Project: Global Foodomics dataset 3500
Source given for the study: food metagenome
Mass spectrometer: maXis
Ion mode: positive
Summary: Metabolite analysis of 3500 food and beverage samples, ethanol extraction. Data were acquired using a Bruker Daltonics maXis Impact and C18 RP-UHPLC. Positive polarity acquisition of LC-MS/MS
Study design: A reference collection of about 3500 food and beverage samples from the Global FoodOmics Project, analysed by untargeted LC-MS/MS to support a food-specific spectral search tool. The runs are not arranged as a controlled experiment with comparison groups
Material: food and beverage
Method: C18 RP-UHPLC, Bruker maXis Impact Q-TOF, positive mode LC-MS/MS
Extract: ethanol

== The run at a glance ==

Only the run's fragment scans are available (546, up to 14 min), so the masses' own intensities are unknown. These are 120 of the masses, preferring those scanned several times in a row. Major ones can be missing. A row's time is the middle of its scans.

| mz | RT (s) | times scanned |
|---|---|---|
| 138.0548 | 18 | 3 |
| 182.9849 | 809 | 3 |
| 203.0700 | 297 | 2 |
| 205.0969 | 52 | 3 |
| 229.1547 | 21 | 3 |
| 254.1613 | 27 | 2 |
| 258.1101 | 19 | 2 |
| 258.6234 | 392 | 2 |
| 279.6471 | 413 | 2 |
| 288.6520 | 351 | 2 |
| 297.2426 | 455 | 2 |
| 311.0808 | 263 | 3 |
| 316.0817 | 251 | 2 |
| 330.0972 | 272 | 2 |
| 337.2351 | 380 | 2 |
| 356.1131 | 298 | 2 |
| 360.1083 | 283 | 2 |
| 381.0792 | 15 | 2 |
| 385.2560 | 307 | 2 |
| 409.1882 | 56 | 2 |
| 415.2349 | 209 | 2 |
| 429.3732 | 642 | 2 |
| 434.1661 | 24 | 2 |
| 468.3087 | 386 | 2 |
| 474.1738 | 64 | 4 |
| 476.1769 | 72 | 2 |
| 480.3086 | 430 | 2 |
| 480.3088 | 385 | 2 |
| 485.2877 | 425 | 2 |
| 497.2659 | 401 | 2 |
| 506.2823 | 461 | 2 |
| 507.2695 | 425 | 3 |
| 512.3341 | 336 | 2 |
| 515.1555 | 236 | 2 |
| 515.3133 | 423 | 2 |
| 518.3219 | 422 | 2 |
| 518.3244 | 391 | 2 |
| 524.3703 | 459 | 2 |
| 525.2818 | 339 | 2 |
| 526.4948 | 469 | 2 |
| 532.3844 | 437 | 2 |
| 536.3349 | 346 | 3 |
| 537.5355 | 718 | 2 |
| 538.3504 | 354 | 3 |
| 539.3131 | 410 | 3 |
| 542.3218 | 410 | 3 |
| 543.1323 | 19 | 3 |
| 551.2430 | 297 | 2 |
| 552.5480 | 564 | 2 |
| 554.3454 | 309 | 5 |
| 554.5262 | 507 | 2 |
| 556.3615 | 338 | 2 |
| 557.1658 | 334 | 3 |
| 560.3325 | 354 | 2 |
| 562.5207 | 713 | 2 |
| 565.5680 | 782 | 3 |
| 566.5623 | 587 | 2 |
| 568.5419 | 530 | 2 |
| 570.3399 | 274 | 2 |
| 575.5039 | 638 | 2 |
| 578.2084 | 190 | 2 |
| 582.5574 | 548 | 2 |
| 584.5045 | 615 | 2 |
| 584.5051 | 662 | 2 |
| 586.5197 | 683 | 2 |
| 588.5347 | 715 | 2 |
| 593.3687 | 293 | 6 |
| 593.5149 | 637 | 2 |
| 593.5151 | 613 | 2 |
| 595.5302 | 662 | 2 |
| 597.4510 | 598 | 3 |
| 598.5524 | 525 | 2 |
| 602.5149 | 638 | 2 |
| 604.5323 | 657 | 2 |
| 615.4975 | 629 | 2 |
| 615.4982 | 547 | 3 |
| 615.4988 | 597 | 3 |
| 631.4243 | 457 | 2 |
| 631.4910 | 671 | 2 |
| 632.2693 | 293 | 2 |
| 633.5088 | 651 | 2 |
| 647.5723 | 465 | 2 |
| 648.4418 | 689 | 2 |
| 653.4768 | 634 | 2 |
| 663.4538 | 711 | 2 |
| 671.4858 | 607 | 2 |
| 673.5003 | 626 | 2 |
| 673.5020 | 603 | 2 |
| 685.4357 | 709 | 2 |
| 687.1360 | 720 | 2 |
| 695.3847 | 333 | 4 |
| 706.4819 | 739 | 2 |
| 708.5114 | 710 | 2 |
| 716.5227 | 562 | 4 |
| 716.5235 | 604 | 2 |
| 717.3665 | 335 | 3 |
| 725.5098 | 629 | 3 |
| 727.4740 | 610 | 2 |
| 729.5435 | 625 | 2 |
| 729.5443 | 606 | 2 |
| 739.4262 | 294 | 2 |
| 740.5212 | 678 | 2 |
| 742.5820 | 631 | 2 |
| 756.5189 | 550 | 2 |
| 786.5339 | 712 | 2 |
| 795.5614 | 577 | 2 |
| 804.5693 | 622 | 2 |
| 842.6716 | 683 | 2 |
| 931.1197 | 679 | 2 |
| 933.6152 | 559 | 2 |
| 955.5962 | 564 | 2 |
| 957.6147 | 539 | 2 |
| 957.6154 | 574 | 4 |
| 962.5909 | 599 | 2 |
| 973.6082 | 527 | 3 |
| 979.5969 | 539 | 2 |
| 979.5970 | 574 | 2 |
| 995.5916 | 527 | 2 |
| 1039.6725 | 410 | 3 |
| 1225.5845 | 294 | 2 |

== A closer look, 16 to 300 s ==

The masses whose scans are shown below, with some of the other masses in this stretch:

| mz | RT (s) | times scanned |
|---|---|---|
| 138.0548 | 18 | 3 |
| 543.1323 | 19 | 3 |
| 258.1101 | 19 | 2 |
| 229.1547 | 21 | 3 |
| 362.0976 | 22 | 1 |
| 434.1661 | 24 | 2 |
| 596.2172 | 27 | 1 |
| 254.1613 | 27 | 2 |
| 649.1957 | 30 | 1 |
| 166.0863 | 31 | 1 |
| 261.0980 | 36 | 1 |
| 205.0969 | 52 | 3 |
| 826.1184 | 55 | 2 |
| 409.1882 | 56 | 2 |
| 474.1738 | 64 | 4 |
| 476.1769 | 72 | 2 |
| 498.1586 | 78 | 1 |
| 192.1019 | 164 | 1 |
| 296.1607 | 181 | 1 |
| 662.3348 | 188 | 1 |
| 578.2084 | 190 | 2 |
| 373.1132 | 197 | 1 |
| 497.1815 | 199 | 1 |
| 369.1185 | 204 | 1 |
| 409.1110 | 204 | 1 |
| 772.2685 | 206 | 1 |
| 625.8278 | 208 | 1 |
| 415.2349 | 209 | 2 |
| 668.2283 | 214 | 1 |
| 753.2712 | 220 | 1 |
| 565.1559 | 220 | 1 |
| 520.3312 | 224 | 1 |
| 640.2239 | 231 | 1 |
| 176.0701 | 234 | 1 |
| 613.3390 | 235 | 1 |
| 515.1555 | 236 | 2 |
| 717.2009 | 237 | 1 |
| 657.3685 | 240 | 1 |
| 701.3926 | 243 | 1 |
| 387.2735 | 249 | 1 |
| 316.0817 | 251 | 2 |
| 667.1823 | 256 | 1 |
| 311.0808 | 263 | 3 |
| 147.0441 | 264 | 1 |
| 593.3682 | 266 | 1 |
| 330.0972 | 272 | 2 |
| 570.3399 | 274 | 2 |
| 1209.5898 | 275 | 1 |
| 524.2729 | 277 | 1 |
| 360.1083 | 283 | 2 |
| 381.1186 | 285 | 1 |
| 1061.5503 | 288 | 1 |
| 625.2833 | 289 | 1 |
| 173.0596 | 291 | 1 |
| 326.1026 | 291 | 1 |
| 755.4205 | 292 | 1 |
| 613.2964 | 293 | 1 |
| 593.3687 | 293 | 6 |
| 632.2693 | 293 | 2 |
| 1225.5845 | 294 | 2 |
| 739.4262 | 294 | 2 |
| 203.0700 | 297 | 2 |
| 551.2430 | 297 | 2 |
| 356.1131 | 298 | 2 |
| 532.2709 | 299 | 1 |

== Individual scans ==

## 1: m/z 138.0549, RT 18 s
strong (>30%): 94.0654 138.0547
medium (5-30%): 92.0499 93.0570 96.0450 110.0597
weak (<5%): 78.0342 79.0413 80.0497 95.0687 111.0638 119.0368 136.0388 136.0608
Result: The ion is C7H8NO2+. Confidence 1.00. Likely class: Pyridines and derivatives.
Peak formulas, by exact mass: 138.0547 C7H8NO2+ precursor; 110.0597 C6H8NO+ (CO lost); 96.0450 C5H6NO+ (C2H2O lost); 94.0654 C6H8N+ (CO2 lost); 93.0570 C6H7N+•; 92.0499 C6H6N+ (CH2O2 lost); 80.0497 C5H6N+ (C2H2O2 lost); 78.0342 C5H4N+ (C2H4O2 lost)

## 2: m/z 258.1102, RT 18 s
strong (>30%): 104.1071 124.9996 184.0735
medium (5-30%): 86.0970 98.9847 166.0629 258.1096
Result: [M+H]+ of Glycero-3-phosphocholine (C8H20NO6P); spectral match. C[N+](C)(C)CCOP(=O)([O-])OCC(O)CO. Class: Lipids and lipid-like molecules / Glycerophospholipids.
Peak formulas, by exact mass: 258.1096 C8H21NO6P+ precursor; 184.0735 C5H15NO4P+ phosphocholine head group; 166.0629 C5H13NO3P+ (C3H8O3 lost); 124.9996 C2H6O4P+; 104.1071 C5H14NO+ choline; 98.9847 H4O4P+; 86.0970 C5H12N+

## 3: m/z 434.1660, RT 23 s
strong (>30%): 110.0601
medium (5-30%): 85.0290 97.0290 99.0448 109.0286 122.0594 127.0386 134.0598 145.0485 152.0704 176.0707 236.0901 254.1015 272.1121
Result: C18H28NO11+; most likely C18H27NO11 as [M+H]+. No structure assigned. Confidence 0.99.
Peak formulas, by exact mass: 272.1121 C12H18NO6+; 254.1015 C12H16NO5+; 176.0707 C10H10NO2+; 152.0704 C8H10NO2+; 134.0598 C8H8NO+; 127.0386 C6H7O3+; 122.0594 C7H8NO+; 110.0601 C6H8NO+; 109.0286 C6H5O2+; 99.0448 C5H7O2+; 97.0290 C5H5O2+; 85.0290 C4H5O2+

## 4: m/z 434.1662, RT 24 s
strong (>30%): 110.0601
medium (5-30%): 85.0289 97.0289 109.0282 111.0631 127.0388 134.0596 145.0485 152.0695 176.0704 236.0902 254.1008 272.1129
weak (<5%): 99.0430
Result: C18H28NO11+; most likely C18H27NO11 as [M+H]+. No structure assigned. Confidence 0.99.
Peak formulas, by exact mass: 272.1129 C12H18NO6+; 176.0704 C10H10NO2+; 145.0485 C6H9O4+; 134.0596 C8H8NO+; 127.0388 C6H7O3+; 110.0601 C6H8NO+; 109.0282 C6H5O2+; 97.0289 C5H5O2+; 85.0289 C4H5O2+

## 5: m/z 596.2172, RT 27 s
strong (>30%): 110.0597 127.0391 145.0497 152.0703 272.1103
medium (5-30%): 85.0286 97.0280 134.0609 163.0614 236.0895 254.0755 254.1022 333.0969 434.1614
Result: C24H38NO16+; most likely C24H37NO16 as [M+H]+. No structure assigned. Confidence 0.98.
Peak formulas, by exact mass: 254.1022 C12H16NO5+; 152.0703 C8H10NO2+; 145.0497 C6H9O4+; 134.0609 C8H8NO+; 127.0391 C6H7O3+; 110.0597 C6H8NO+; 97.0280 C5H5O2+; 85.0286 C4H5O2+

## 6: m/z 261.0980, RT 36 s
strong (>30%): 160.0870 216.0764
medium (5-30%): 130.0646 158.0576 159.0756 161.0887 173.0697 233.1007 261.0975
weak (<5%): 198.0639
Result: C12H13N4O3+; most likely C12H12N4O3 as [M+H]+. No structure assigned. Confidence 0.90.
Peak formulas, by exact mass: 261.0975 C12H13N4O3+ precursor; 216.0764 C11H10N3O2+ (CH3NO lost); 160.0870 C9H10N3+; 130.0646 C9H8N+

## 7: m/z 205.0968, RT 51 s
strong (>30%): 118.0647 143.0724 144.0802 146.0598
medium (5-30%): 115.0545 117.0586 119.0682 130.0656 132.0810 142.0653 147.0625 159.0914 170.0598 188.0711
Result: Putatively Tryptophan (C11H12N2O2, [M+H]+): NC(Cc1c[nH]c2ccccc12)C(=O)O. Belongs to Organoheterocyclic compounds / Indoles and derivatives.
Peak formulas, by exact mass: 188.0711 C11H10NO2+ (NH3 lost); 170.0598 C11H8NO+ (H2O + NH3 lost); 159.0914 C10H11N2+ tryptophan immonium; 146.0598 C9H8NO+ (C2H5NO lost); 144.0802 C10H10N+ (CH3NO2 lost); 143.0724 C10H9N+•; 142.0653 C10H8N+ (CH5NO2 lost); 132.0810 C9H10N+ (C2H3NO2 lost); 130.0656 C9H8N+ indolylmethyl (quinolinium); 118.0647 C8H8N+ (C3H5NO2 lost); 115.0545 C9H7+ (C2H6N2O2 lost)

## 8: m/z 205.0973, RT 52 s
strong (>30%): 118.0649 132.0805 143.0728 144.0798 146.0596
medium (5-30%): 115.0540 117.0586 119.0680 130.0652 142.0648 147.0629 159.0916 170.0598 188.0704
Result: C11H12N2O2, seen as [M+H]+. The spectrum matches Tryptophan, NC(Cc1c[nH]c2ccccc12)C(=O)O (MSI level 2). Compound class: Organoheterocyclic compounds / Indoles and derivatives.
Peak formulas, by exact mass: 188.0704 C11H10NO2+ (NH3 lost); 170.0598 C11H8NO+ (H2O + NH3 lost); 159.0916 C10H11N2+ tryptophan immonium; 146.0596 C9H8NO+ (C2H5NO lost); 144.0798 C10H10N+ (CH3NO2 lost); 143.0728 C10H9N+•; 142.0648 C10H8N+ (CH5NO2 lost); 132.0805 C9H10N+ (C2H3NO2 lost); 130.0652 C9H8N+ indolylmethyl (quinolinium); 118.0649 C8H8N+ (C3H5NO2 lost); 115.0540 C9H7+ (C2H6N2O2 lost)

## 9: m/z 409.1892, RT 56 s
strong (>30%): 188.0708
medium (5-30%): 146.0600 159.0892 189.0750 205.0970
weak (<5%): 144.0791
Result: The ion is C22H25N4O4+. Confidence 0.99. Likely class: Indoles and derivatives.
Peak formulas, by exact mass: 205.0970 C11H13N2O2+; 188.0708 C11H10NO2+; 146.0600 C9H8NO+

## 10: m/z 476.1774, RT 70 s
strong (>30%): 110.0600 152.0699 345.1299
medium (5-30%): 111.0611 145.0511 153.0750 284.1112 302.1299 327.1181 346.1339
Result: The ion is C20H30NO12+. Confidence 0.96.
Peak formulas, by exact mass: 152.0699 C8H10NO2+; 110.0600 C6H8NO+
Ranked candidates for C20H29NO12 [M+H]+: CC(=O)Nc1ccc(OC2OC(CO)C(OC3OC(CO)C(O)C(O)C3O)C(O)C2O)cc1 (0.22); CC(=O)Nc1ccc(OC2OC(COC3OC(CO)C(O)C(O)C3O)C(O)C(O)C2O)cc1 (in silico) (0.07); other (0.71)

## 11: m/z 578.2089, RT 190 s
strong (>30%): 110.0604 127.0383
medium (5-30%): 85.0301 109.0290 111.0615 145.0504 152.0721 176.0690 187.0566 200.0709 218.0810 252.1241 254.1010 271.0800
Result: The ion is C24H36NO15+. Confidence 0.96.
Peak formulas, by exact mass: 218.0810 C12H12NO3+; 200.0709 C12H10NO2+; 145.0504 C6H9O4+; 127.0383 C6H7O3+; 110.0604 C6H8NO+; 109.0290 C6H5O2+

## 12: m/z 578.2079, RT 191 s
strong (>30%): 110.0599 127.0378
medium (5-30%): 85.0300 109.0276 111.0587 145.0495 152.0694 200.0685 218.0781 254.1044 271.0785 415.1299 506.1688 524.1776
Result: The ion is C24H36NO15+. Confidence 0.96.
Peak formulas, by exact mass: 524.1776 C24H30NO12+ (3 H2O lost); 200.0685 C9H12O5+•; 145.0495 C6H9O4+; 110.0599 C6H8NO+; 109.0276 C6H5O2+

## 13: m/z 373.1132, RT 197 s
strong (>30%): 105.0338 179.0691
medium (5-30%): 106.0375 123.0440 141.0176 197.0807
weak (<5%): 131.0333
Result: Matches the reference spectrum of 6-(3-benzoyloxy-2-hydroxypropoxy)-3,4,5-trihydroxyoxane-2-carboxylic acid. Formula C16H20O10, ion [M+H]+, structure O=C(OCC(O)COC1OC(C(=O)O)C(O)C(O)C1O)c1ccccc1. A positional isomer or stereoisomer could give the same spectrum. Class: Organic oxygen compounds / Organooxygen compounds.
Peak formulas, by exact mass: 197.0807 C10H13O4+; 141.0176 C6H5O4+; 123.0440 C7H7O2+; 105.0338 C7H5O+

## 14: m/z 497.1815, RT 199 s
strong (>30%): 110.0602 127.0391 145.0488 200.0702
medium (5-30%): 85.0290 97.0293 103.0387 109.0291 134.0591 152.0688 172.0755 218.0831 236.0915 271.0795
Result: By mass alone: 127.0391 C6H7O3+, 110.0602 C6H8NO+, 103.0387 C4H7O3+.

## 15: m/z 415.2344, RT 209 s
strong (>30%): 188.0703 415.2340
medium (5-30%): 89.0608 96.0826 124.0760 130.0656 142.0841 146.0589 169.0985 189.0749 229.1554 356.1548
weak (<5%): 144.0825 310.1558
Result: By mass alone: 130.0656 C9H8N+, 124.0760 C7H10NO+.

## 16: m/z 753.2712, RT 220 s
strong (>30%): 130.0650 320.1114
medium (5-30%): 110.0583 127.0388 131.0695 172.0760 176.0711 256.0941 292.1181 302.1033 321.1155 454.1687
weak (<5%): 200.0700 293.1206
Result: By mass alone: 130.0650 C9H8N+, 127.0388 C6H7O3+.

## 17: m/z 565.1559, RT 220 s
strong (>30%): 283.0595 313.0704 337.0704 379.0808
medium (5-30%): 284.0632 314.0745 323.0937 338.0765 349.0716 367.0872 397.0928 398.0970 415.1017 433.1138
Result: C26H29O14+; most likely C26H28O14 as [M+H]+. No structure assigned. Confidence 0.92.
Peak formulas, by exact mass: 433.1138 C21H21O10+; 415.1017 C21H19O9+; 397.0928 C21H17O8+; 367.0872 C13H19O12+; 337.0704 C19H13O6+; 313.0704 C17H13O6+; 283.0595 C16H11O5+
Ranked candidates for C26H28O14 [M+H]+: O=c1cc(-c2ccc(O)cc2)oc2c(C3OC(CO)C(O)C(O)C3OC3OCC(O)C(O)C3O)c(O)cc(O)c12 (0.33); Isovitexin 2''-O-arabinoside, O=c1cc(-c2ccc(O)cc2)oc2cc(O)c(C3OC(CO)C(O)C(O)C3OC3OCC(O)C(O)C3O)c(O)c12 (0.13); other (0.54)

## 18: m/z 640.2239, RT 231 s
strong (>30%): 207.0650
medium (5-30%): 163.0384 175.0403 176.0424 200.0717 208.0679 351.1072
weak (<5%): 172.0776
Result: C29H38NO15+; most likely C29H34O15 as [M+NH4]+. No structure assigned. Confidence 0.82.
Peak formulas, by exact mass: 351.1072 C17H19O8+; 207.0650 C11H11O4+; 163.0384 C9H7O3+

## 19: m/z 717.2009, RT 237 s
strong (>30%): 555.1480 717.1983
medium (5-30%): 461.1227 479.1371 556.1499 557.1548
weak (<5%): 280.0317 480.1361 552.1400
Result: [M+Na]+ of C32H38O17; a weak lead is helonioside A, COc1cc(C=CC(=O)OCC2OC(CO)(OC3OC(CO)C(O)C(O)C3O)C(OC(=O)C=Cc3ccc(O)c(OC)c3)C2O)ccc1O or something close to it. Confidence 0.60.
Peak formulas, by exact mass: 717.1983 C32H38NaO17+ precursor; 555.1480 C26H28NaO12+; 479.1371 C17H28NaO14+

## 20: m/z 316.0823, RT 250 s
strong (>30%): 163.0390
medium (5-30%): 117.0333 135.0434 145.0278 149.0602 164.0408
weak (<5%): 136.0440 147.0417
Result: The ion is C16H14NO6+. Confidence 1.00. Likely class: Cinnamic acids and derivatives.
Peak formulas, by exact mass: 163.0390 C9H7O3+; 149.0602 C9H9O2+; 145.0278 C9H5O2+; 135.0434 C8H7O2+; 117.0333 C8H5O+

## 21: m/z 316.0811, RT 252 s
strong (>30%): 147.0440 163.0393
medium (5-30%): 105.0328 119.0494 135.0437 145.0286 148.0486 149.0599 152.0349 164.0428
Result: The ion is C16H14NO6+. Confidence 1.00. Likely class: Cinnamic acids and derivatives.
Peak formulas, by exact mass: 163.0393 C9H7O3+; 152.0349 C7H6NO3+; 149.0599 C9H9O2+; 147.0440 C9H7O2+; 145.0286 C9H5O2+; 135.0437 C8H7O2+; 119.0494 C8H7O+; 105.0328 C7H5O+

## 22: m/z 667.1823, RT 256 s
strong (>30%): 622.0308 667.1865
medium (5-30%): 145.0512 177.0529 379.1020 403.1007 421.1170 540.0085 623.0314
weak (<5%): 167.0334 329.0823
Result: The ion is C28H36NaO17+. Much of the strong signal is not assigned to this ion.

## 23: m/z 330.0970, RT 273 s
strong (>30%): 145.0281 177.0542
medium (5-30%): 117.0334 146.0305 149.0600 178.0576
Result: The ion is C17H16NO6+. Confidence 1.00. Likely class: Cinnamic acids and derivatives.
Peak formulas, by exact mass: 177.0542 C10H9O3+; 149.0600 C9H9O2+; 145.0281 C9H5O2+; 117.0334 C8H5O+

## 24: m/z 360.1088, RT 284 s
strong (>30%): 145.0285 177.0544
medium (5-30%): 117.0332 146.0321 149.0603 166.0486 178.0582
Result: The ion is C18H18NO7+. Confidence 0.97. Likely class: Cinnamic acids and derivatives.
Peak formulas, by exact mass: 177.0544 C10H9O3+; 149.0603 C9H9O2+; 145.0285 C9H5O2+; 117.0332 C8H5O+

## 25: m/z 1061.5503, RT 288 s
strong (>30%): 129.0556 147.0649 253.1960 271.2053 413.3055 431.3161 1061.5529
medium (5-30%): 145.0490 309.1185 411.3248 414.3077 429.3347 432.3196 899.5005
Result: C52H85O22+; most likely C52H84O22 as [M+H]+. No structure assigned. Confidence 0.75.
Peak formulas, by exact mass: 1061.5529 C52H85O22+ precursor; 899.5005 C46H75O17+; 431.3161 C27H43O4+; 429.3347 C28H45O3+; 413.3055 C27H41O3+; 411.3248 C28H43O2+; 309.1185 C12H21O9+; 271.2053 C19H27O+; 253.1960 C19H25+; 147.0649 C6H11O4+; 145.0490 C6H9O4+; 129.0556 C6H9O3+

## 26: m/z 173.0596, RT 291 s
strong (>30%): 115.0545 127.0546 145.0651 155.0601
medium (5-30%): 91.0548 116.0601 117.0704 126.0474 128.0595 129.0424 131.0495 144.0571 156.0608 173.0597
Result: The ion is C11H9O2+. This scan alone may not settle the call. Confidence 0.98.
Peak formulas, by exact mass: 173.0597 C11H9O2+ precursor; 145.0651 C10H9O+ (CO lost); 144.0571 C10H8O+•; 131.0495 C9H7O+ (C2H2O lost); 127.0546 C10H7+ (CH2O2 lost); 117.0704 C9H9+ (C2O2 lost); 115.0545 C9H7+ (C2H2O2 lost); 91.0548 C7H7+ (C4H2O2 lost)

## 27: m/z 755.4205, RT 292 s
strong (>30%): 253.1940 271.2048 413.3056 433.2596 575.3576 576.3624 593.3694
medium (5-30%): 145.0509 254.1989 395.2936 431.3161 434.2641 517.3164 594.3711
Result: The ion is C39H63O14+. Confidence 0.97. Likely class: Steroids and steroid derivatives.
Peak formulas, by exact mass: 593.3694 C33H53O9+; 575.3576 C33H51O8+; 517.3164 C30H45O7+; 433.2596 C25H37O6+; 431.3161 C27H43O4+; 413.3056 C27H41O3+; 395.2936 C27H39O2+; 271.2048 C19H27O+

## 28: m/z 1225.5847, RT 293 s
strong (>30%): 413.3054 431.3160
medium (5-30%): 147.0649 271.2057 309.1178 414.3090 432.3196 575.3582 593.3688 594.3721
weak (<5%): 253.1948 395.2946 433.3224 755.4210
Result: Level 2: C57H92O28 | [M+H]+ | CC1OC(OC2C(CO)OC(OC3CCC4(C)C(=CCC5C4CCC4(C)C5CC5OC6(CCC(C)(COC7OC(CO)C(O)C(O)C7O)O6)C(C)C54)C3)C(OC3OC(CO)C(O)C(OC4OC(CO)C(O)C(O)C4O)C3O)C2O)C(O)C(O)C1O No standard was run, so an isomer is possible. Belongs to Lipids and lipid-like molecules > Steroids and steroid derivatives.
Peak formulas, by exact mass: 431.3160 C27H43O4+; 413.3054 C27H41O3+; 395.2946 C27H39O2+; 309.1178 C12H21O9+; 271.2057 C19H27O+; 253.1948 C19H25+; 147.0649 C6H11O4+

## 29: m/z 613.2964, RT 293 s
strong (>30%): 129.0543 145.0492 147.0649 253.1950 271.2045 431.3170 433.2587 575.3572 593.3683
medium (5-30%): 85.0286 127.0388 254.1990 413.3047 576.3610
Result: By mass alone: 147.0649 C6H11O4+, 129.0543 C6H9O3+, 127.0388 C6H7O3+, 85.0286 C4H5O2+.

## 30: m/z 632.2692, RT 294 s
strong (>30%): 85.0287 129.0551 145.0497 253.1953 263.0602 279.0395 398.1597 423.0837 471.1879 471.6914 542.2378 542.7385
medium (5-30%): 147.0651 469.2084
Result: Ion formula probably C32H42NO12+. This ion alone may not settle the call. Confidence 0.53.
Peak formulas, by exact mass: 542.2378 C29H36NO9+ (C3H6O3 lost); 471.1879 C25H29NO8+•; 469.2084 C26H31NO7+•; 398.1597 C22H24NO6+; 263.0602 C6H15O11+; 253.1953 C19H25+; 147.0651 C6H11O4+; 145.0497 C6H9O4+; 129.0551 C6H9O3+; 85.0287 C4H5O2+

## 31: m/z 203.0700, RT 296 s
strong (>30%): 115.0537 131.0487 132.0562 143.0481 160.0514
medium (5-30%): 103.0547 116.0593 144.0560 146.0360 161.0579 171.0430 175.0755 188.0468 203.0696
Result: The ion is C12H11O3+. Confidence 0.98.
Peak formulas, by exact mass: 203.0696 C12H11O3+ precursor; 188.0468 C11H8O3+•; 175.0755 C11H11O2+ (CO lost); 171.0430 C11H7O2+ (CH4O lost); 160.0514 C10H8O2+•; 146.0360 C9H6O2+•; 144.0560 C10H8O+•; 143.0481 C10H7O+ (C2H4O2 lost); 132.0562 C9H8O+•; 131.0487 C9H7O+ (C3H4O2 lost); 115.0537 C9H7+ (C3H4O3 lost); 103.0547 C8H7+

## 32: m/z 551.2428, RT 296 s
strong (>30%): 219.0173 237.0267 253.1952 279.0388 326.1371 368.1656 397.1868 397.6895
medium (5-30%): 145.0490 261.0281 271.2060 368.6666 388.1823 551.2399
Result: No confident match or formula.

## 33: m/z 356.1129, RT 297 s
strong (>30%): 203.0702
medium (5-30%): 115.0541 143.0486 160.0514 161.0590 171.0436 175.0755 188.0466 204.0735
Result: The ion is C19H18NO6+. Confidence 1.00. Likely class: Benzene and substituted derivatives.
Peak formulas, by exact mass: 203.0702 C12H11O3+; 175.0755 C11H11O2+; 171.0436 C11H7O2+; 161.0590 C10H9O2+; 143.0486 C10H7O+; 115.0541 C9H7+

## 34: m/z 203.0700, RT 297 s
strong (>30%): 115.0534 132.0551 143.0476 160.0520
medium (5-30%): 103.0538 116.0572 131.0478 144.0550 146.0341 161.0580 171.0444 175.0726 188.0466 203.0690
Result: Ion formula probably C12H11O3+. The call may need more than this one scan. Confidence 0.66.
Peak formulas, by exact mass: 203.0690 C12H11O3+ precursor; 188.0466 C11H8O3+•; 171.0444 C11H7O2+ (CH4O lost); 160.0520 C10H8O2+•; 115.0534 C9H7+ (C3H4O3 lost); 103.0538 C8H7+

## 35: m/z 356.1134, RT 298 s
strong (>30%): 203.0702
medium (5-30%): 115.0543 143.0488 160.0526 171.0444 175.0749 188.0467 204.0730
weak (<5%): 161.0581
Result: The ion is C19H18NO6+. Confidence 1.00. Likely class: Benzene and substituted derivatives.
Peak formulas, by exact mass: 203.0702 C12H11O3+; 175.0749 C11H11O2+; 171.0444 C11H7O2+; 143.0488 C10H7O+; 115.0543 C9H7+

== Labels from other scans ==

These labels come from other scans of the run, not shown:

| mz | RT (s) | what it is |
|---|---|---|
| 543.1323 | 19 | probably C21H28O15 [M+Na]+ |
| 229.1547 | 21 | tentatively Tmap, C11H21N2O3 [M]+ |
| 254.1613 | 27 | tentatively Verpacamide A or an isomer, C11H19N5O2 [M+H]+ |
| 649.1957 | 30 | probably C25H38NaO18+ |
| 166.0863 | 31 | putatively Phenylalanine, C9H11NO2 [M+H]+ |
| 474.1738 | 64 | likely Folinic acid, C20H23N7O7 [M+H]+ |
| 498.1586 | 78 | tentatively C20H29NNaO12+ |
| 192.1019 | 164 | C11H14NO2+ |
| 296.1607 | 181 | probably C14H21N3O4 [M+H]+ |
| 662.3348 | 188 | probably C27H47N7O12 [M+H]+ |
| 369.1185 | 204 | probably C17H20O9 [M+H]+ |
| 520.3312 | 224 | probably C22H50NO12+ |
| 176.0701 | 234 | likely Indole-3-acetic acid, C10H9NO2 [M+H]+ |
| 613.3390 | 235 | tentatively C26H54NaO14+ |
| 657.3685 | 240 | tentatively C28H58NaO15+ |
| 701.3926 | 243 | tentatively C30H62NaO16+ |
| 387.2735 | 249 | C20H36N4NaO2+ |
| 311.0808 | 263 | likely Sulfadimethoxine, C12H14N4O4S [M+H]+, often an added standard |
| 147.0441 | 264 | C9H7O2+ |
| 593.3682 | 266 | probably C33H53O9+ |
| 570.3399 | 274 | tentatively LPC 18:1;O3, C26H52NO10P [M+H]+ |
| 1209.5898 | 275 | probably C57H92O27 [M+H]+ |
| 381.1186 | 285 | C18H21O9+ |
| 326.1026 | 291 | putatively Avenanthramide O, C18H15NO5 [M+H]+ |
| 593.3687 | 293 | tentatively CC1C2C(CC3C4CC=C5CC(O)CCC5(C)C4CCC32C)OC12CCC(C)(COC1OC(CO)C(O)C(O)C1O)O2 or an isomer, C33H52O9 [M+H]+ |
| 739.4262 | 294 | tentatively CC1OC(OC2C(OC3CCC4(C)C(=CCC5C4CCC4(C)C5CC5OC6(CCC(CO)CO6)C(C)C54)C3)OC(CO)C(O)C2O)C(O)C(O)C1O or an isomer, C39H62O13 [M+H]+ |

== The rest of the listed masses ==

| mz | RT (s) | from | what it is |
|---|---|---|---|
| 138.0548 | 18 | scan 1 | C7H8NO2+ |
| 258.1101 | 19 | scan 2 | putatively Glycero-3-phosphocholine, C8H20NO6P [M+H]+ |
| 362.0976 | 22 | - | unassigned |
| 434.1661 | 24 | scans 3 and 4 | probably C18H27NO11 [M+H]+ |
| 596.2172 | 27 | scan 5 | probably C24H37NO16 [M+H]+ |
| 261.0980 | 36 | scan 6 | probably C12H12N4O3 [M+H]+ |
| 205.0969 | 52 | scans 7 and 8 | putatively Tryptophan, C11H12N2O2 [M+H]+ |
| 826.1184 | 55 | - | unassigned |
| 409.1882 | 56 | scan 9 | C22H25N4O4+ |
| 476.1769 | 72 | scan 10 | C20H30NO12+ |
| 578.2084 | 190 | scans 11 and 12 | C24H36NO15+ |
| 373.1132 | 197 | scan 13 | putatively 6-(3-benzoyloxy-2-hydroxypropoxy)-3,4,5-trihydroxyoxane-2-carboxylic acid or an isomer, C16H20O10 [M+H]+ |
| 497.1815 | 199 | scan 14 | unassigned |
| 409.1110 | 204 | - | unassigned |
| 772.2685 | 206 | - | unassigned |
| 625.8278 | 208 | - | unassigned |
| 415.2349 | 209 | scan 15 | unassigned |
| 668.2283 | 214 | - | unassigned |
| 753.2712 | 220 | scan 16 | unassigned |
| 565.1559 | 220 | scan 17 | probably C26H28O14 [M+H]+ |
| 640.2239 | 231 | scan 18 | probably C29H34O15 [M+NH4]+ |
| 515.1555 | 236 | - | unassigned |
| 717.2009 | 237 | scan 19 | tentatively helonioside A or an isomer, C32H38O17 [M+Na]+ |
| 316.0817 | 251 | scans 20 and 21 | C16H14NO6+ |
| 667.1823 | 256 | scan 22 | probably C28H36NaO17+ (the spectrum may be mixed) |
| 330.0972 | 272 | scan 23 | C17H16NO6+ |
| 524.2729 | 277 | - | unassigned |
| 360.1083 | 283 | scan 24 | C18H18NO7+ |
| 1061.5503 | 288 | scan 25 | probably C52H84O22 [M+H]+ |
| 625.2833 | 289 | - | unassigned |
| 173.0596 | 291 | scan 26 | probably C11H9O2+ |
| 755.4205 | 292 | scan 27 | C39H63O14+ |
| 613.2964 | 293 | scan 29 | unassigned |
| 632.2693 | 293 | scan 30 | tentatively C32H42NO12+ |
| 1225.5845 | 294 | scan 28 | putatively CC1OC(OC2C(CO)OC(OC3CCC4(C)C(=CCC5C4CCC4(C)C5CC5OC6(CCC(C)(COC7OC(CO)C(O)C(O)C7O)O6)C(C)C54)C3)C(OC3OC(CO)C(O)C(OC4OC(CO)C(O)C(O)C4O)C3O)C2O)C(O)C(O)C1O or an isomer, C57H92O28 [M+H]+ |
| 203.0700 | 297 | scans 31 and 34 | C12H11O3+ |
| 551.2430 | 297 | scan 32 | unassigned |
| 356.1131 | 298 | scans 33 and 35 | C19H18NO6+ |
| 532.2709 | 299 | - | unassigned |